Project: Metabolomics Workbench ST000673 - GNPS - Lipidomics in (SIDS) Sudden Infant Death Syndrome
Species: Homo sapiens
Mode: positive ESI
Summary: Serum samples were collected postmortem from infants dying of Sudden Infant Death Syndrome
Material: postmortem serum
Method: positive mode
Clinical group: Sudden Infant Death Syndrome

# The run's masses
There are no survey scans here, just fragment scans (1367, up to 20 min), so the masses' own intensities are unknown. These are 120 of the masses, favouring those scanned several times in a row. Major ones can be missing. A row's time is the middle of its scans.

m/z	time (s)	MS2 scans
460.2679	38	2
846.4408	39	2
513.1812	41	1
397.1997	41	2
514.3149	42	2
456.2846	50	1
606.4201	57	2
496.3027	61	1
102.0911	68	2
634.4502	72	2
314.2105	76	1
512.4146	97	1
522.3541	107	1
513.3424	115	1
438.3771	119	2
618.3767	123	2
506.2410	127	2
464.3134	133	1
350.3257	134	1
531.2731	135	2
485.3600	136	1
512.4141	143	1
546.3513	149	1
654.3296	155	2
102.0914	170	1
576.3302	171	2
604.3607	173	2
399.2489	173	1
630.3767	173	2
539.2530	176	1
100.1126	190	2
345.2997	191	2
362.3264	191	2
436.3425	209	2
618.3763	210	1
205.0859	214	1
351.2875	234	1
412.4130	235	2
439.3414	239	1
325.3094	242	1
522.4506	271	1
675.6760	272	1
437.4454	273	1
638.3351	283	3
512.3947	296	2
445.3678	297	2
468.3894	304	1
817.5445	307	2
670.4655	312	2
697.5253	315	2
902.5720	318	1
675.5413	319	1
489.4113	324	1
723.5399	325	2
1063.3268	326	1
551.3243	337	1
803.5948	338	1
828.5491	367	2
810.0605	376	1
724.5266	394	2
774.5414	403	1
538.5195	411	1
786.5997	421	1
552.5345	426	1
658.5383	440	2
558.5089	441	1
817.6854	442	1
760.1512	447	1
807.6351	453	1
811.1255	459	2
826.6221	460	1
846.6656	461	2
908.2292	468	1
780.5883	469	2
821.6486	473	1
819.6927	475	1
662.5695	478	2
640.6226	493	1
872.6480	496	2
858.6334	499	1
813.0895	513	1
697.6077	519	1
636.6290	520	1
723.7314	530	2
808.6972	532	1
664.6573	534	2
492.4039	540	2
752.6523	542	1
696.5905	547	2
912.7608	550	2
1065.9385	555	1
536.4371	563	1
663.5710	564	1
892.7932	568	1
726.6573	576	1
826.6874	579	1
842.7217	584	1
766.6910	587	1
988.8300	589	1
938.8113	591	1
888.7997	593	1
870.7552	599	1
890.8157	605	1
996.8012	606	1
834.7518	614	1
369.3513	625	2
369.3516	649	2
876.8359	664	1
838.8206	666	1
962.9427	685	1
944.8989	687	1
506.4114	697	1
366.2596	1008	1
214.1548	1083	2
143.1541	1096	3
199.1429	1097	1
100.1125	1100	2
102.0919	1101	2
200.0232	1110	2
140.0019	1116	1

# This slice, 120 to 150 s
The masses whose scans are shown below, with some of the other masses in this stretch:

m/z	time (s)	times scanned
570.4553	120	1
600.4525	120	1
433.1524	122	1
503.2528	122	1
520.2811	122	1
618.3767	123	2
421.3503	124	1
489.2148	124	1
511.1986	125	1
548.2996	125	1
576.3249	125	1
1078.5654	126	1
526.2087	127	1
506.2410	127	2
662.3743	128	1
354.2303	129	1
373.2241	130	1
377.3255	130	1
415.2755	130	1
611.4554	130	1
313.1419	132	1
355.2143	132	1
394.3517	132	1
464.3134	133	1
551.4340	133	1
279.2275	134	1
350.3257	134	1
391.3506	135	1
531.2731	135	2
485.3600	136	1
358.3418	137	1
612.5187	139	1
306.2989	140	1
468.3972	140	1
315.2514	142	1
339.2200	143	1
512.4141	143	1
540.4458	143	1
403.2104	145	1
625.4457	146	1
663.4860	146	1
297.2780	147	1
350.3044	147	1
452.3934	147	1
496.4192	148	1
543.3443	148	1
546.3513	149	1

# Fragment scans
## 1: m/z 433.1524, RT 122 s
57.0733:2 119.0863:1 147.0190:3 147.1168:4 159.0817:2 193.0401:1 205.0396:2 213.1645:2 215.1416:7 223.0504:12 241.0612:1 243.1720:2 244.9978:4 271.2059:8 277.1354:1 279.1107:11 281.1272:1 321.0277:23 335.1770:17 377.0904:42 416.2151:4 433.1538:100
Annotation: Precursor loses C4H8 to 377.0904, H3PO4 to 335.1770. Fragments with one fitting formula: 147.1168 C11H15+.

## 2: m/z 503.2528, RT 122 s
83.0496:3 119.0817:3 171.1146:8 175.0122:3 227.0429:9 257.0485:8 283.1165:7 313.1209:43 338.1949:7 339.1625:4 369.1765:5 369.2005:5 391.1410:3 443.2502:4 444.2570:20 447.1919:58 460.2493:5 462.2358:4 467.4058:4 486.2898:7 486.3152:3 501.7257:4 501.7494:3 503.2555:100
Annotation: Precursor loses C4H8 to 447.1919. Fragments with one fitting formula: 83.0496 C5H7O+.

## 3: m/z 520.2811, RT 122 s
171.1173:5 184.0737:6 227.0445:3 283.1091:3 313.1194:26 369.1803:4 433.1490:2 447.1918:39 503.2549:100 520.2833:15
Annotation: Precursor loses NH3 to 503.2549. Formula candidates: C30H38N3O5+ 0.22; C25H43N3NaO5S+ 0.16.

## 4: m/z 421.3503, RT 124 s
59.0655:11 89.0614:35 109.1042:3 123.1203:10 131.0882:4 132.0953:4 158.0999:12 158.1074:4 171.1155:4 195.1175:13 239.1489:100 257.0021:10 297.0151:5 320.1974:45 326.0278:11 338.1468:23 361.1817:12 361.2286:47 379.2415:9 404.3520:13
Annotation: Best ion formula, uncertain: C23H49O6+. A better scan would help confirm this.

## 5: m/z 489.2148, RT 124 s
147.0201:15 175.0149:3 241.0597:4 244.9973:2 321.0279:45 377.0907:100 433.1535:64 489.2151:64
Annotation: Best ion formula, uncertain: C23H39O7P2+. Another ion of the same compound would help confirm this.
Peak assignments:
- 147.0201 = C5H8O3P+
- 321.0279 = C11H15O7P2+
- 377.0907 = C15H23O7P2+
- 433.1535 = C19H31O7P2+ (loss of C4H8)
- 489.2151 = C23H39O7P2+ (precursor)

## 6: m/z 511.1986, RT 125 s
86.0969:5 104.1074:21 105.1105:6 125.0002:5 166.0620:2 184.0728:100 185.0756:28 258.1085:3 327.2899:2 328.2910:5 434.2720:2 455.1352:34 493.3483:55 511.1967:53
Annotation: Precursor loses C4H8 to 455.1352. Fragments with one fitting formula: 104.1074 C5H14NO+.

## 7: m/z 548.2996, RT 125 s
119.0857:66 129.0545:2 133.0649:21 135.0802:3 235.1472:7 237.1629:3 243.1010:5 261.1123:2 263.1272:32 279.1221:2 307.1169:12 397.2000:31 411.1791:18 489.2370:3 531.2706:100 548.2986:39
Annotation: Ion C33H42NO6+, likely [M+NH4]+ of C33H38O6; structure open.
Peak assignments:
- 119.0857 = C9H11+
- 133.0649 = C9H9O+
- 235.1472 = C18H19+
- 243.1010 = C15H15O3+
- 263.1272 = C15H19O4+
- 307.1169 = C16H19O6+
- 397.2000 = C24H29O5+
- 411.1791 = C24H27O6+
- 548.2986 = C33H42NO6+ (precursor)

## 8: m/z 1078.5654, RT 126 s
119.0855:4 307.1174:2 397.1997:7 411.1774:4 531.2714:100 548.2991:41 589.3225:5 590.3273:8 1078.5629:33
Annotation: Appears at about the same time as scan 7, and the two masses fit one molecule, C33H38O6, as [M+NH4]+ there and [2M+NH4]+ here. The ion is then C66H80NO12+.

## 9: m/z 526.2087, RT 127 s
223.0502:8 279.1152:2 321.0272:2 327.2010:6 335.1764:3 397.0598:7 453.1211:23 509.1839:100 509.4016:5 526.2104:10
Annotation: Precursor loses NH3 to 509.1839. Formula candidates: C25H36NO9S+ 0.27.

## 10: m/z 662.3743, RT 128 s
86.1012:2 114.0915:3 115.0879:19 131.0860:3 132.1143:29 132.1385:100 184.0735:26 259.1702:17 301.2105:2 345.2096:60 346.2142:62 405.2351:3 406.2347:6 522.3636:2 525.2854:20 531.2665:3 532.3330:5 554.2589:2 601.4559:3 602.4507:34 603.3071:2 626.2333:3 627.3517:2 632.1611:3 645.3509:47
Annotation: Precursor loses NH3 to 645.3509. Fragments with one fitting formula: 132.1385 C7H18NO+. Formula candidates: C32H56NO13+ 0.31.

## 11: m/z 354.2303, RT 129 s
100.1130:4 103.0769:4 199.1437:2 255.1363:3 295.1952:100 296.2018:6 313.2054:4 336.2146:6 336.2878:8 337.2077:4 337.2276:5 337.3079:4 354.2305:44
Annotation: No annotation.

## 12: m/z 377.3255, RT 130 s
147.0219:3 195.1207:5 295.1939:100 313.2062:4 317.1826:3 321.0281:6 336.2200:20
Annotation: Composition C21H45O5+; not identified further. Another ion of the same compound would help confirm this. Much of the strong signal is not assigned to this ion.

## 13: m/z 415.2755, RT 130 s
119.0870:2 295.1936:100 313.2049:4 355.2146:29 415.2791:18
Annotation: Formula candidates: C28H35N2O+ 0.14.

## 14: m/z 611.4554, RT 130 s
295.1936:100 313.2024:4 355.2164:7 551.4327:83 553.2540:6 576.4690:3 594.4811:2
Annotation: Precursor loses C2H4O2 to 551.4327. Formula candidates: C41H59N2O2+ 0.10.

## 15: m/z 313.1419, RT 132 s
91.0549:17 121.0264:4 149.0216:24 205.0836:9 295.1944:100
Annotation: Best ion formula, uncertain: C19H21O4+. A better scan would help confirm this. Much of the strong signal is not assigned to this ion.

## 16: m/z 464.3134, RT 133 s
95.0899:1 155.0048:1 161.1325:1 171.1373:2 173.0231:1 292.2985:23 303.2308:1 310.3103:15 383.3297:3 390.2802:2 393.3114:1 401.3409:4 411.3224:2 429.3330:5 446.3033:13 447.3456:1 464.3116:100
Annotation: Probably LPE O-18:2, C23H46NO6P, as [M+H]+.
Peak assignments:
- 161.1325 = C12H17+
- 171.1373 = C10H19O2+
- 292.2985 = C20H38N+
- 310.3103 = C20H40NO+
- 446.3033 = C23H45NO5P+ (loss of H2O)
- 464.3116 = C23H47NO6P+ (precursor)

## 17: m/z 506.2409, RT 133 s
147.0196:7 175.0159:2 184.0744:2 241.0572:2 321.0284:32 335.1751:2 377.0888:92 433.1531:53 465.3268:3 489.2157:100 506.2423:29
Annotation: Ion C23H42NO7P2+, likely [M+NH4]+ of C23H38O7P2; structure open.
Peak assignments:
- 147.0196 = C5H8O3P+
- 321.0284 = C11H15O7P2+
- 433.1531 = C19H31O7P2+ (loss of C4H11N)
- 489.2157 = C23H39O7P2+ (loss of NH3)
- 506.2423 = C23H42NO7P2+ (precursor)
Structure candidates for C23H38O7P2 [M+NH4]+, most likely first:
- CC(C)(C)c1cc(C(C)(C)C)c(OP2OCC3(CO2)COP(=O)(O)OC3)c(C(C)(C)C)c1 (in silico) (0.18)
- not listed (0.82)

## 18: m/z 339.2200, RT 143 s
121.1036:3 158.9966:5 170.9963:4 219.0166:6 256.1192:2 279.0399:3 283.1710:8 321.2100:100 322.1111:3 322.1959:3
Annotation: Precursor loses H2O to 321.2100. Formula candidates: C17H31N4OS+ 0.32.

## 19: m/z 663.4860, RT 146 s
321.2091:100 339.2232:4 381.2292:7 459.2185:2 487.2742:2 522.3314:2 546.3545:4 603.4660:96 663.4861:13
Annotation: Precursor loses C2H4O2 to 603.4660. Formula candidates: C38H68N2O5P+ 0.09.

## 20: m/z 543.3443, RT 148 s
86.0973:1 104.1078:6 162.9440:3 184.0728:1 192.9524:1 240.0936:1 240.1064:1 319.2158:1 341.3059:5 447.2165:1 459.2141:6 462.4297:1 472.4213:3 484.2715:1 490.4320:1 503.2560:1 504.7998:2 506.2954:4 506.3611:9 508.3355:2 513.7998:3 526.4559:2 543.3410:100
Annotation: Fragments with one fitting formula: 104.1078 C5H14NO+, 86.0973 C5H12N+.

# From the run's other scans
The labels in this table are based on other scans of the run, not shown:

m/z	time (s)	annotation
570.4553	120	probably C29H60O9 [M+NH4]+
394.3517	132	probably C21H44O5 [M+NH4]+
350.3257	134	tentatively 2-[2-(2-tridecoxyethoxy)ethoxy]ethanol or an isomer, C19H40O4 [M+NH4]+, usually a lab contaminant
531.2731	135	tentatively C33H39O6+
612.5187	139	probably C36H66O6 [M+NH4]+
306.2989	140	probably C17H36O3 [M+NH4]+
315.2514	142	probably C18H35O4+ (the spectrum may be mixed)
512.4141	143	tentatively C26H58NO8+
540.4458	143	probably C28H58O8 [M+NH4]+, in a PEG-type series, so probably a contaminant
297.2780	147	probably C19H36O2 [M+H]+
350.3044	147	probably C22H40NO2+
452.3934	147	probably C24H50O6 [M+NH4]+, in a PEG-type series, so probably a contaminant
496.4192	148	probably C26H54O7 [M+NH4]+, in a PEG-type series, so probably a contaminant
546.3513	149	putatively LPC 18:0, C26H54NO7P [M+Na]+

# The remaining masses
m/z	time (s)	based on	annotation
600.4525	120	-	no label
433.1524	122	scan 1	no label
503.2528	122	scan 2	no label
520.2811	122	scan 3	no label
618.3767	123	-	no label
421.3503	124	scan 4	tentatively C23H49O6+
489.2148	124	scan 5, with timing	probably [M+H]+ of the molecule that gives 506.2410 (C23H38O7P2)
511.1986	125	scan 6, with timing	probably [M+Na]+ of the molecule that gives 506.2410 (C23H38O7P2)
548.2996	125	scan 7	probably C33H38O6 [M+NH4]+
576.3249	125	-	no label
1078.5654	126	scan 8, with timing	probably [2M+NH4]+ of the molecule that gives 548.2996 (C33H38O6)
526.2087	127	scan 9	no label
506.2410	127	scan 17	probably C23H38O7P2 [M+NH4]+
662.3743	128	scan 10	no label
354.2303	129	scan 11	no label
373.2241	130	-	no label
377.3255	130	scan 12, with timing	probably [M+H]+ of the molecule that gives 394.3517 (C21H44O5)
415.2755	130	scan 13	no label
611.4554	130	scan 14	no label
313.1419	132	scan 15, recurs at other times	tentatively C19H21O4+ (the spectrum may be mixed) (perhaps background, or a peak's tail)
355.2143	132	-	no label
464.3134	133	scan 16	likely LPE O-18:2, C23H46NO6P [M+H]+
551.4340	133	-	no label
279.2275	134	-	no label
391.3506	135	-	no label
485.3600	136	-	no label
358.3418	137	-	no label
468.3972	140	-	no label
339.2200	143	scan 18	no label
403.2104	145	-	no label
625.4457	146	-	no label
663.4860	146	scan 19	no label
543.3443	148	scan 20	no label

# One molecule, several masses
- At 125 s, 2 masses probably come from one molecule, C33H38O6: 548.2996 [M+NH4]+ and 1078.5654 [2M+NH4]+.
- At 127 s, 3 masses probably come from one molecule, C23H38O7P2: 506.2410 [M+NH4]+, 489.2148 [M+H]+ and 511.1986 [M+Na]+.
- At 132 s, 2 masses probably come from one molecule, C21H44O5: 394.3517 [M+NH4]+ and 377.3255 [M+H]+.